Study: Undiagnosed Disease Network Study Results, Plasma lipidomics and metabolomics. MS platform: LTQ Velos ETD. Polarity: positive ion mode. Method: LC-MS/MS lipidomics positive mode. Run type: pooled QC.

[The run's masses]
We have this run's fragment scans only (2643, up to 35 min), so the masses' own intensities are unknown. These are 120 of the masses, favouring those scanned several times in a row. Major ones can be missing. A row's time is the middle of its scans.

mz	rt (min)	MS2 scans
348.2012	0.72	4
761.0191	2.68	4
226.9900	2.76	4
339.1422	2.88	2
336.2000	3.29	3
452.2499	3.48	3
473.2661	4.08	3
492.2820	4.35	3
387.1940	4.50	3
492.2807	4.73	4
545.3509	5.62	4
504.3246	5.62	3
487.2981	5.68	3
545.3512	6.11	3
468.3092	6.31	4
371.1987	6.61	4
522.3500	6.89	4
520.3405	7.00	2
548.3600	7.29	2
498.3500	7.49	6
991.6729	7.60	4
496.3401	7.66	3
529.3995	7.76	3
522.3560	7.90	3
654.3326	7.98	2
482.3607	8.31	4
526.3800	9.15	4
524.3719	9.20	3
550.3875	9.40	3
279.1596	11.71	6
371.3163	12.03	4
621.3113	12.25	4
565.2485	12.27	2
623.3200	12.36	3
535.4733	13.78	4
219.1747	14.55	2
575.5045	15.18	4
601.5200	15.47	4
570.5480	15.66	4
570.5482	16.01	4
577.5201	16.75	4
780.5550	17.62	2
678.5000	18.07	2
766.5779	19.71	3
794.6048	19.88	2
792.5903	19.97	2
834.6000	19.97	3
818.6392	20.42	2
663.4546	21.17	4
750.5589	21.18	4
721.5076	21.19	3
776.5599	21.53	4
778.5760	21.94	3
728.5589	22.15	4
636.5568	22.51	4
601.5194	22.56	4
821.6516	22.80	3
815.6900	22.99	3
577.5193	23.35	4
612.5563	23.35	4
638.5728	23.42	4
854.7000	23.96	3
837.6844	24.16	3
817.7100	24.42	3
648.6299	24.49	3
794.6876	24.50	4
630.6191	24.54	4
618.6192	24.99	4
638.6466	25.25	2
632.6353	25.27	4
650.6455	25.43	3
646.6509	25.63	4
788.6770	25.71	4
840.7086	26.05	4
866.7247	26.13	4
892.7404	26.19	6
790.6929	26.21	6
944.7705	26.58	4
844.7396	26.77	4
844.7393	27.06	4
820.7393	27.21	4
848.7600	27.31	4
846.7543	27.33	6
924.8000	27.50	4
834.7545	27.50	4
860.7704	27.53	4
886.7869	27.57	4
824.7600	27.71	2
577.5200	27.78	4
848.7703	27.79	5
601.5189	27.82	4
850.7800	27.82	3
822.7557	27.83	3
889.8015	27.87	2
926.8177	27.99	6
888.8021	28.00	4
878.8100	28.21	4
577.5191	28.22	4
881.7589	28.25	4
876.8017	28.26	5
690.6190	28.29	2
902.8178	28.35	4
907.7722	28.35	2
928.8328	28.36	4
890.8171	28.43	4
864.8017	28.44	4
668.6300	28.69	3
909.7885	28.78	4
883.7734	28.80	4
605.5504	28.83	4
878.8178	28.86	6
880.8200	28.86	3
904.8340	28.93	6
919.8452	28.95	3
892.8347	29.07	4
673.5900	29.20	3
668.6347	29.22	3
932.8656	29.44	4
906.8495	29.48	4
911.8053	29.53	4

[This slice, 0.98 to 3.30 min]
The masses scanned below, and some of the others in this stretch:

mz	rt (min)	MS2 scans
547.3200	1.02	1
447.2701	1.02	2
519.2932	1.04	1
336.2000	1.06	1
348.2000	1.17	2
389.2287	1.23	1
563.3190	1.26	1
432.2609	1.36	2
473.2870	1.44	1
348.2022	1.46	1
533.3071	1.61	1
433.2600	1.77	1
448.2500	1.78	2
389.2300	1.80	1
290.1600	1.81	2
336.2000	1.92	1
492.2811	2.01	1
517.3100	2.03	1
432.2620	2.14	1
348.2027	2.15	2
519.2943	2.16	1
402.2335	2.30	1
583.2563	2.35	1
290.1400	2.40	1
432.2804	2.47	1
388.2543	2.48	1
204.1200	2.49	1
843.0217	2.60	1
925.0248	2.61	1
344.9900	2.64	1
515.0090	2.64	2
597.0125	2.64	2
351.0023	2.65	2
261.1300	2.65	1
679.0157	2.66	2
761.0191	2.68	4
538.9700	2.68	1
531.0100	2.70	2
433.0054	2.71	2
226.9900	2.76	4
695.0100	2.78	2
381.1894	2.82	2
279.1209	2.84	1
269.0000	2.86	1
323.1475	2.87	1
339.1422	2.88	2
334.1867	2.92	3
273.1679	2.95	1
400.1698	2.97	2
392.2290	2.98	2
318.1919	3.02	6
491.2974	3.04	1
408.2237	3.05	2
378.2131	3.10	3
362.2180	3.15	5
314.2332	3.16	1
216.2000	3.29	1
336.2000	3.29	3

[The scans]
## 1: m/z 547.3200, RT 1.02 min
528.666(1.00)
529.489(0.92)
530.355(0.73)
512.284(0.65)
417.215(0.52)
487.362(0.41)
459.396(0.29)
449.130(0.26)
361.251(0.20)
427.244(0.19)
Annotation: Neutral losses: H2O + NH3 to 512.284. No confident formula. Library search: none.

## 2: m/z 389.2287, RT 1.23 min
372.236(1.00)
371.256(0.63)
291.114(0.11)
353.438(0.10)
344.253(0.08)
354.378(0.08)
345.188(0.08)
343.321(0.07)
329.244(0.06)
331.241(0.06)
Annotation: Best ion formula, uncertain: C18H33N2O7+. Another ion of the same compound would help confirm this. Much of the strong signal is not assigned to this ion.

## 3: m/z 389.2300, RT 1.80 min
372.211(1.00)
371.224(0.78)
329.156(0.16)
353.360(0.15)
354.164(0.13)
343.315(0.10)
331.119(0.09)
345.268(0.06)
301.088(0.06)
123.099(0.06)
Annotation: Best ion formula, uncertain: C21H34NaO5+. A better scan would help confirm this. Much of the strong signal is not assigned to this ion.

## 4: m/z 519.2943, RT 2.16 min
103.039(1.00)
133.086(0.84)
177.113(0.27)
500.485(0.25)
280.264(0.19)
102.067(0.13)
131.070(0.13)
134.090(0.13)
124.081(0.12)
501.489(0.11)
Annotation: Low-mass fragments fit 133.086 C6H13O3+, 103.039 C4H7O3+. No confident formula. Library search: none.

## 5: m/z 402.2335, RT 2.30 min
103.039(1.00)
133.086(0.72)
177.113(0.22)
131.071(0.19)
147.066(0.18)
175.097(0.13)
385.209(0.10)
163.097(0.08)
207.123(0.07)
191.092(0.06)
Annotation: Neutral losses: NH3 to 385.209. Candidate ion formulas, none certain: C16H36NO10+ 0.67. If right, neutral C16H32O10, [M+NH4]+. Assuming C16H36NO10+: fragment formulas: 385.209 C16H33O10+, 207.123 C9H19O5+, 191.092 C8H15O5+, 177.113 C8H17O4+, 175.097 C8H15O4+, 163.097 C7H15O4+, 147.066 C6H11O4+, 133.086 C6H13O3+, 131.071 C6H11O3+, 103.039 C4H7O3+. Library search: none.

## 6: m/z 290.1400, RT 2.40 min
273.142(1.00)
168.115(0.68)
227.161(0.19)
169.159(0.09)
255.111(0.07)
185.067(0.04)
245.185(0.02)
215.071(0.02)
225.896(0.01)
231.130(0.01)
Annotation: Best ion formula, uncertain: C16H20NO4+. A better scan would help confirm this. Much of the strong signal is not assigned to this ion.

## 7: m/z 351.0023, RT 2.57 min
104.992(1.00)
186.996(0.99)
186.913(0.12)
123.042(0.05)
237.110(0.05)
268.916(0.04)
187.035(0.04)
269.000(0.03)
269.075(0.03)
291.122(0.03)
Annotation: Likely salt cluster ion: C8H12O8Na5+. Confidence 0.97.

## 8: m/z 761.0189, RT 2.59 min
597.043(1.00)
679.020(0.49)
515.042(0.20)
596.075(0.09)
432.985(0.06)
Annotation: Likely salt cluster ion: C18H27O18Na10+. A better scan would help confirm this. Confidence 0.84.

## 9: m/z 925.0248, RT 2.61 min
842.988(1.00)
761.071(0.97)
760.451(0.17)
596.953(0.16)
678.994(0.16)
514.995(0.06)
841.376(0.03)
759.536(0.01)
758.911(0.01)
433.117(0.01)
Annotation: Likely salt cluster ion: C22H33O22Na12+. A better scan would help confirm this. Confidence 0.84.

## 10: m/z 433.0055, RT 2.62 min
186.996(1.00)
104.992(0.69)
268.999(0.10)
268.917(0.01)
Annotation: Likely salt cluster ion: C10H15O10Na6+. Confidence 0.87.

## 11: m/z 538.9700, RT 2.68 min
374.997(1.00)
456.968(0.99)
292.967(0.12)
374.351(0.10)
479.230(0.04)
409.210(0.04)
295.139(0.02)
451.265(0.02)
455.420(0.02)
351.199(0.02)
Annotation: Likely inorganic or metal-containing ion. A better scan would help confirm this. Confidence 0.77.

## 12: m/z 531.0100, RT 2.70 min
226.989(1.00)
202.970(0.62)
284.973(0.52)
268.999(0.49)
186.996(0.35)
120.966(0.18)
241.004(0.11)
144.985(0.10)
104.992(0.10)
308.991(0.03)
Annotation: Likely inorganic or metal-containing ion. A better scan would help confirm this. Confidence 0.51.

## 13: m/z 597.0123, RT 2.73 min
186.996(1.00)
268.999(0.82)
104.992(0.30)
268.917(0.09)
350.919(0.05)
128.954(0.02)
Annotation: Likely salt cluster ion: C14H21O14Na8+. Confidence 0.94.

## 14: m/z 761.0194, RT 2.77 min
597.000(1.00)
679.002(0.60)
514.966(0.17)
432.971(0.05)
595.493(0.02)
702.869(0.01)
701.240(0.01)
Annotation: Likely salt cluster ion: C18H27O18Na10+. A better scan would help confirm this. Confidence 0.84.

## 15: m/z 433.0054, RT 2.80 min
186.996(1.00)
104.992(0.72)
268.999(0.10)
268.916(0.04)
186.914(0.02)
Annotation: Likely salt cluster ion: C10H15O10Na6+. Confidence 0.87.

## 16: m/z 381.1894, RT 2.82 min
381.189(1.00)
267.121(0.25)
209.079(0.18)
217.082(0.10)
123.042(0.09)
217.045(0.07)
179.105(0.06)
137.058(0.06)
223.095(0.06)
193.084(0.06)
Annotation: Likely formula C18H30O7 ([M+Na]+, ion C18H30NaO7+). Confidence 0.86.
Peak formulas, by exact mass:
  m/z 123.042 C5H8NaO2+
  m/z 137.058 C6H10NaO2+
  m/z 179.105 C9H16NaO2+
  m/z 193.084 C9H14NaO3+
  m/z 209.079 C9H14NaO4+
  m/z 223.095 C10H16NaO4+
  m/z 267.121 C12H20NaO5+
  m/z 381.189 C18H30NaO7+ (precursor)

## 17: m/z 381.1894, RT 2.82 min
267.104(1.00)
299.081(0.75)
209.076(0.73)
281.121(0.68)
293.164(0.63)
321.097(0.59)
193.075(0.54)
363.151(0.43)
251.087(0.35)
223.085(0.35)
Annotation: Best ion formula, uncertain: C18H30NaO7+. A better scan would help confirm this. Much of the strong signal is not assigned to this ion.

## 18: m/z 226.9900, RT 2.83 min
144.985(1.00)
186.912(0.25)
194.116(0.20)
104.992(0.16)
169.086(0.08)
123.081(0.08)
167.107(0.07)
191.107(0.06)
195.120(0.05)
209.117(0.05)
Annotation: Likely inorganic or metal-containing ion. A better scan would help confirm this. Confidence 0.77.

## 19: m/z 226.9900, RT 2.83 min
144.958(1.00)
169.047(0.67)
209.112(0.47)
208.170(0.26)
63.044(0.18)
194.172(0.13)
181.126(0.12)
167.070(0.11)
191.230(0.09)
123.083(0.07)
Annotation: Likely inorganic or metal-containing ion. A better scan would help confirm this. Confidence 0.69.

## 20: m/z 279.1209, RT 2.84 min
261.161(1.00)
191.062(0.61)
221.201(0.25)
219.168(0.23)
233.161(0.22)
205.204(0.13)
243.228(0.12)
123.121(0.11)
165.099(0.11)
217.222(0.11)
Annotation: Best ion formula, uncertain: C13H20NaO5+. A better scan would help confirm this. Much of the strong signal is not assigned to this ion.

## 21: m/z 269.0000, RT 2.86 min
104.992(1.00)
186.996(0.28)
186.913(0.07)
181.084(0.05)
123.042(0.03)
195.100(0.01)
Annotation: Best ion formula, uncertain: C10H7Cl2N4O+. A better scan would help confirm this. Much of the strong signal is not assigned to this ion.

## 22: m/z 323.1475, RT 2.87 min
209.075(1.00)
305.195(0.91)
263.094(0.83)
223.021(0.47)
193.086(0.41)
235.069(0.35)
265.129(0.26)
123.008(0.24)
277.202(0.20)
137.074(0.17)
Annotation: Best ion formula, uncertain: C15H24NaO6+. A better scan would help confirm this. Much of the strong signal is not assigned to this ion.

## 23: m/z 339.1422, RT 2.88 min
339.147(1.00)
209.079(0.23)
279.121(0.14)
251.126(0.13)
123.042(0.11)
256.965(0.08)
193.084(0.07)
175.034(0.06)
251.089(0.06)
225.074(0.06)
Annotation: Neutral losses: C2H4O2 to 279.121, C6H10O4 to 193.084. Candidate ion formulas, none certain: C15H24NaO7+ 0.40. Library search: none.

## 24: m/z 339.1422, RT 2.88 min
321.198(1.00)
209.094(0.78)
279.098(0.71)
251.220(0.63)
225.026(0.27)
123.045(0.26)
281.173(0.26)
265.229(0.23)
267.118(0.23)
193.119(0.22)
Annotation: Best ion formula, uncertain: C15H24NaO7+. Another ion of the same compound would help confirm this. Much of the strong signal is not assigned to this ion.

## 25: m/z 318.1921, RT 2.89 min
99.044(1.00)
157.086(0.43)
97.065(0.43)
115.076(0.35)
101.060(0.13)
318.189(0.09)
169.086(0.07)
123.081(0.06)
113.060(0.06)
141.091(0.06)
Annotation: Likely formula C15H24O6 ([M+NH4]+, ion C15H28NO6+). Confidence 0.88.
Possible structures for C15H24O6 [M+NH4]+ (probability):
  CC=COC1C(C2COC(C)(C)O2)OC2OC(C)(C)OC21 0.11
  none of these 0.89
Peak formulas, by exact mass:
  m/z 97.065 C6H9O+
  m/z 99.044 C5H7O2+
  m/z 101.060 C5H9O2+
  m/z 113.060 C6H9O2+
  m/z 115.076 C6H11O2+
  m/z 123.081 C8H11O+
  m/z 141.091 C8H13O2+
  m/z 157.086 C8H13O3+
  m/z 169.086 C9H13O3+
  m/z 318.189 C15H28NO6+ (precursor)

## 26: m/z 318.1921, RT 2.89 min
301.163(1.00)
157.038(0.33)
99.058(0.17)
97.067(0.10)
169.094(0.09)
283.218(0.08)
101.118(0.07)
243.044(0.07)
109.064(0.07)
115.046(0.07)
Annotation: The ion is C15H28NO6+. A better scan would help confirm this.

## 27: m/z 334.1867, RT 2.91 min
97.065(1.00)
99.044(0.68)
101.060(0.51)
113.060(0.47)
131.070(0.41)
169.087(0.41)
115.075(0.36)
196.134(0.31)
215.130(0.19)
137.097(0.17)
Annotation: The ion is C15H28NO7+. A better scan would help confirm this. Confidence 0.95.
Peak formulas, by exact mass:
  m/z 97.065 C6H9O+
  m/z 99.044 C5H7O2+
  m/z 101.060 C5H9O2+
  m/z 113.060 C6H9O2+
  m/z 115.075 C6H11O2+
  m/z 131.070 C6H11O3+
  m/z 137.097 C9H13O+
  m/z 169.087 C9H13O3+
  m/z 196.134 C11H18NO2+
  m/z 215.130 C14H17NO+•

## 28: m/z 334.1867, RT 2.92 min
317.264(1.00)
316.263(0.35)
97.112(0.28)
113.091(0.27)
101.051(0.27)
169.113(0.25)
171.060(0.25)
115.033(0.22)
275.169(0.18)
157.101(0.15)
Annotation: The ion is C15H28NO7+. A better scan would help confirm this. Much of the strong signal is not assigned to this ion.

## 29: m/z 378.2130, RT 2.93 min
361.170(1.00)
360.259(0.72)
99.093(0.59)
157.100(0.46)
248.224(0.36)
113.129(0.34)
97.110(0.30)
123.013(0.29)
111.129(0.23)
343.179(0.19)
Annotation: Best ion formula, uncertain: C17H32NO8+. A better scan would help confirm this. Much of the strong signal is not assigned to this ion.

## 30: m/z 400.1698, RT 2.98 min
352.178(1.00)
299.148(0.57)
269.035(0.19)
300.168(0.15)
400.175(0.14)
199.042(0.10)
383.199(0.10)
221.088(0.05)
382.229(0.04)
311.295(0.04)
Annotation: Best ion formula, uncertain: C21H26N3O3S+. A better scan would help confirm this. Confidence 0.71.
Possible structures for C21H25N3O3S [M+H]+ (probability):
  Pipazetate, O=C(OCCOCCN1CCCCC1)N1c2ccccc2Sc2cccnc21 0.17
  none of these 0.83
Peak formulas, by exact mass:
  m/z 299.148 C19H23OS+
  m/z 352.178 C21H24N2O3+•

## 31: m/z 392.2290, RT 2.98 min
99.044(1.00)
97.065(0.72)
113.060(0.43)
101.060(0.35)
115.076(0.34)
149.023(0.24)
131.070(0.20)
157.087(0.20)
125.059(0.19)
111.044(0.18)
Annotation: Best ion formula, uncertain: C18H34NO8+. Confidence 0.64.
Peak formulas, by exact mass:
  m/z 97.065 C6H9O+
  m/z 99.044 C5H7O2+
  m/z 101.060 C5H9O2+
  m/z 111.044 C6H7O2+
  m/z 113.060 C6H9O2+
  m/z 115.076 C6H11O2+
  m/z 125.059 C7H9O2+
  m/z 131.070 C6H11O3+
  m/z 149.023 C8H5O3+
  m/z 157.087 C8H13O3+

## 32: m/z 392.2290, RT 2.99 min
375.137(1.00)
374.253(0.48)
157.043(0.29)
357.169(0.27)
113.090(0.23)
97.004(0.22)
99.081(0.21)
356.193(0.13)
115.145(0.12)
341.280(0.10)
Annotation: Low-mass fragments fit 99.081 C6H11O+. No confident formula. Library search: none.

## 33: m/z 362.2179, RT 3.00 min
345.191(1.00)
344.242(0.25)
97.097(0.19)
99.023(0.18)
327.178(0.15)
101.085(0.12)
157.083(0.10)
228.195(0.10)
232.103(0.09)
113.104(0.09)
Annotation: Likely formula C17H28O7 ([M+NH4]+, ion C17H32NO7+). A better scan would help confirm this. Confidence 0.75.
Peak formulas, by exact mass:
  m/z 345.191 C17H29O7+ loss of NH3

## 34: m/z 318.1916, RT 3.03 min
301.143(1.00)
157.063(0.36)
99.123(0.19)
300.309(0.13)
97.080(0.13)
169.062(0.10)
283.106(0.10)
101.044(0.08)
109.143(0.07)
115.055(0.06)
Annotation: The ion is C15H28NO6+. A better scan would help confirm this. Much of the strong signal is not assigned to this ion.

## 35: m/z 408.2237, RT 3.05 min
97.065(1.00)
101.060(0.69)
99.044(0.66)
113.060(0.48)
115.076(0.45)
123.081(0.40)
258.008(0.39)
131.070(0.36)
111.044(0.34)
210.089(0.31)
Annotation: Low-mass fragments fit 123.081 C8H11O+, 113.060 C6H9O2+, 111.044 C6H7O2+, 101.060 C5H9O2+. No confident formula. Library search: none.

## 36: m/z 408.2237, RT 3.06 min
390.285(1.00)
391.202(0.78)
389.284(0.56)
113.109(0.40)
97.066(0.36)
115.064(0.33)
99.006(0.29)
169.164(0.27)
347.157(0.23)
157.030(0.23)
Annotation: No confident formula. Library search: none.

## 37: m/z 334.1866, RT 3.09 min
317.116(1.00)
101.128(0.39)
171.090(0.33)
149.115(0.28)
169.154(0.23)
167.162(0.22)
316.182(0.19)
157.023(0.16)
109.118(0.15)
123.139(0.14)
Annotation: The ion is C15H28NO7+. A better scan would help confirm this. Much of the strong signal is not assigned to this ion.

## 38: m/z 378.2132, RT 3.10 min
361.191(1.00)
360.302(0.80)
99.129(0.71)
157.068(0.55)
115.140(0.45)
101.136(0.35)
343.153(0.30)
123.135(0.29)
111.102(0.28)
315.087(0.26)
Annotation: Best ion formula, uncertain: C17H32NO8+. A better scan would help confirm this. Much of the strong signal is not assigned to this ion.

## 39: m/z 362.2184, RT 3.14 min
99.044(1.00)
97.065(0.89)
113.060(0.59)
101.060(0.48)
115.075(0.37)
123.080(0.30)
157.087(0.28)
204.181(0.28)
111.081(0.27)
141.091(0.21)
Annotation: Likely formula C17H28O7 ([M+NH4]+, ion C17H32NO7+). Confidence 0.79.
Peak formulas, by exact mass:
  m/z 97.065 C6H9O+
  m/z 99.044 C5H7O2+
  m/z 101.060 C5H9O2+
  m/z 111.081 C7H11O+
  m/z 113.060 C6H9O2+
  m/z 115.075 C6H11O2+
  m/z 123.080 C8H11O+
  m/z 141.091 C8H13O2+
  m/z 157.087 C8H13O3+

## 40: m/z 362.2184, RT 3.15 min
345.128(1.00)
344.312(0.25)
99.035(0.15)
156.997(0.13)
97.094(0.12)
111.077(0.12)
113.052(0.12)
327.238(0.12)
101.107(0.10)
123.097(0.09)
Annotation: The ion is C17H32NO7+. A better scan would help confirm this. Much of the strong signal is not assigned to this ion.

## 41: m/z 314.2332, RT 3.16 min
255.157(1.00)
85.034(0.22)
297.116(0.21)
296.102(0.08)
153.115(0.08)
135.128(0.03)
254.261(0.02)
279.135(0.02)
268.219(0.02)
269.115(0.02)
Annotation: Best ion formula, uncertain: C17H32NO4+. A better scan would help confirm this.

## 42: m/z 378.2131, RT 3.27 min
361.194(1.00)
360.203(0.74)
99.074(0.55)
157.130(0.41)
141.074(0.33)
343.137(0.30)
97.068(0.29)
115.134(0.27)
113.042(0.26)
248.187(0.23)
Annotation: Best ion formula, uncertain: C17H32NO8+. A better scan would help confirm this. Much of the strong signal is not assigned to this ion.

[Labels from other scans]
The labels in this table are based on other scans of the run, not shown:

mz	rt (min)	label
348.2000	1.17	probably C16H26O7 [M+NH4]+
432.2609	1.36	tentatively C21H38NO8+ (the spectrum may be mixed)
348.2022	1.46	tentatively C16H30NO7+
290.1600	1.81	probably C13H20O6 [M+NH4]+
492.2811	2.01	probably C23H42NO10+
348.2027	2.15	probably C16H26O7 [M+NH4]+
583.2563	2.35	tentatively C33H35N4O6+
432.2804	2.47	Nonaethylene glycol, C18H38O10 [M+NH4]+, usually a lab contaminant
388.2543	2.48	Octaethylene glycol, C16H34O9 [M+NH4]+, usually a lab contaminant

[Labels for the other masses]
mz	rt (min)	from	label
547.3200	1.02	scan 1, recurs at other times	unknown (perhaps background, or a peak's tail)
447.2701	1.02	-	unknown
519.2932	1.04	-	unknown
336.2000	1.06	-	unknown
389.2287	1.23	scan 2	tentatively C18H33N2O7+ (the spectrum may be mixed)
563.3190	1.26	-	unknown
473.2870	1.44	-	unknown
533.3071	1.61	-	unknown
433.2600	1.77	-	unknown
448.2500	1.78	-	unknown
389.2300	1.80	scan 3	tentatively C21H34NaO5+ (the spectrum may be mixed)
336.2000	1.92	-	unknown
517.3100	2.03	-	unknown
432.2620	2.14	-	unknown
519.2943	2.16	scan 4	unknown
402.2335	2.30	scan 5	unknown
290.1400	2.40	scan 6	tentatively C16H20NO4+ (the spectrum may be mixed)
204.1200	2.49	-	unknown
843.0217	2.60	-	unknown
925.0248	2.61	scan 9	probably a salt cluster ion
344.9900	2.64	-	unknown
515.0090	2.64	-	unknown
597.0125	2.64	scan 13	probably a salt cluster ion
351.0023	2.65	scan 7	probably a salt cluster ion
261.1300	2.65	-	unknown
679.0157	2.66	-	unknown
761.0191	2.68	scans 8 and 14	probably a salt cluster ion
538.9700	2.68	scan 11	probably an inorganic or metal-containing ion
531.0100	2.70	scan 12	probably an inorganic or metal-containing ion
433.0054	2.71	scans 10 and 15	probably a salt cluster ion
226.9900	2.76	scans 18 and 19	probably an inorganic or metal-containing ion
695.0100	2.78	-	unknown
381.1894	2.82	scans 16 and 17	probably C18H30O7 [M+Na]+
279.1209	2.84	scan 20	tentatively C13H20NaO5+ (the spectrum may be mixed)
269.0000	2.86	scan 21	tentatively C10H7Cl2N4O+ (the spectrum may be mixed)
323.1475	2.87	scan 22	tentatively C15H24NaO6+ (the spectrum may be mixed)
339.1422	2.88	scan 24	tentatively C15H24NaO7+ (the spectrum may be mixed)
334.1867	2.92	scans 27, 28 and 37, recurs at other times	probably C15H28NO7+ (perhaps background, or a peak's tail)
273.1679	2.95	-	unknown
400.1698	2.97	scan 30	tentatively C21H26N3O3S+
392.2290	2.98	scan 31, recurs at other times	tentatively C18H34NO8+ (perhaps background, or a peak's tail)
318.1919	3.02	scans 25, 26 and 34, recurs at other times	probably C15H24O6 [M+NH4]+ (perhaps background, or a peak's tail)
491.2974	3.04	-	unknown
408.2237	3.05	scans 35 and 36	unknown
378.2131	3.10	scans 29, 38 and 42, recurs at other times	tentatively C17H32NO8+ (the spectrum may be mixed) (perhaps background, or a peak's tail)
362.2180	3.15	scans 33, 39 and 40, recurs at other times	probably C17H28O7 [M+NH4]+ (perhaps background, or a peak's tail)
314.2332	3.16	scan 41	tentatively C17H32NO4+
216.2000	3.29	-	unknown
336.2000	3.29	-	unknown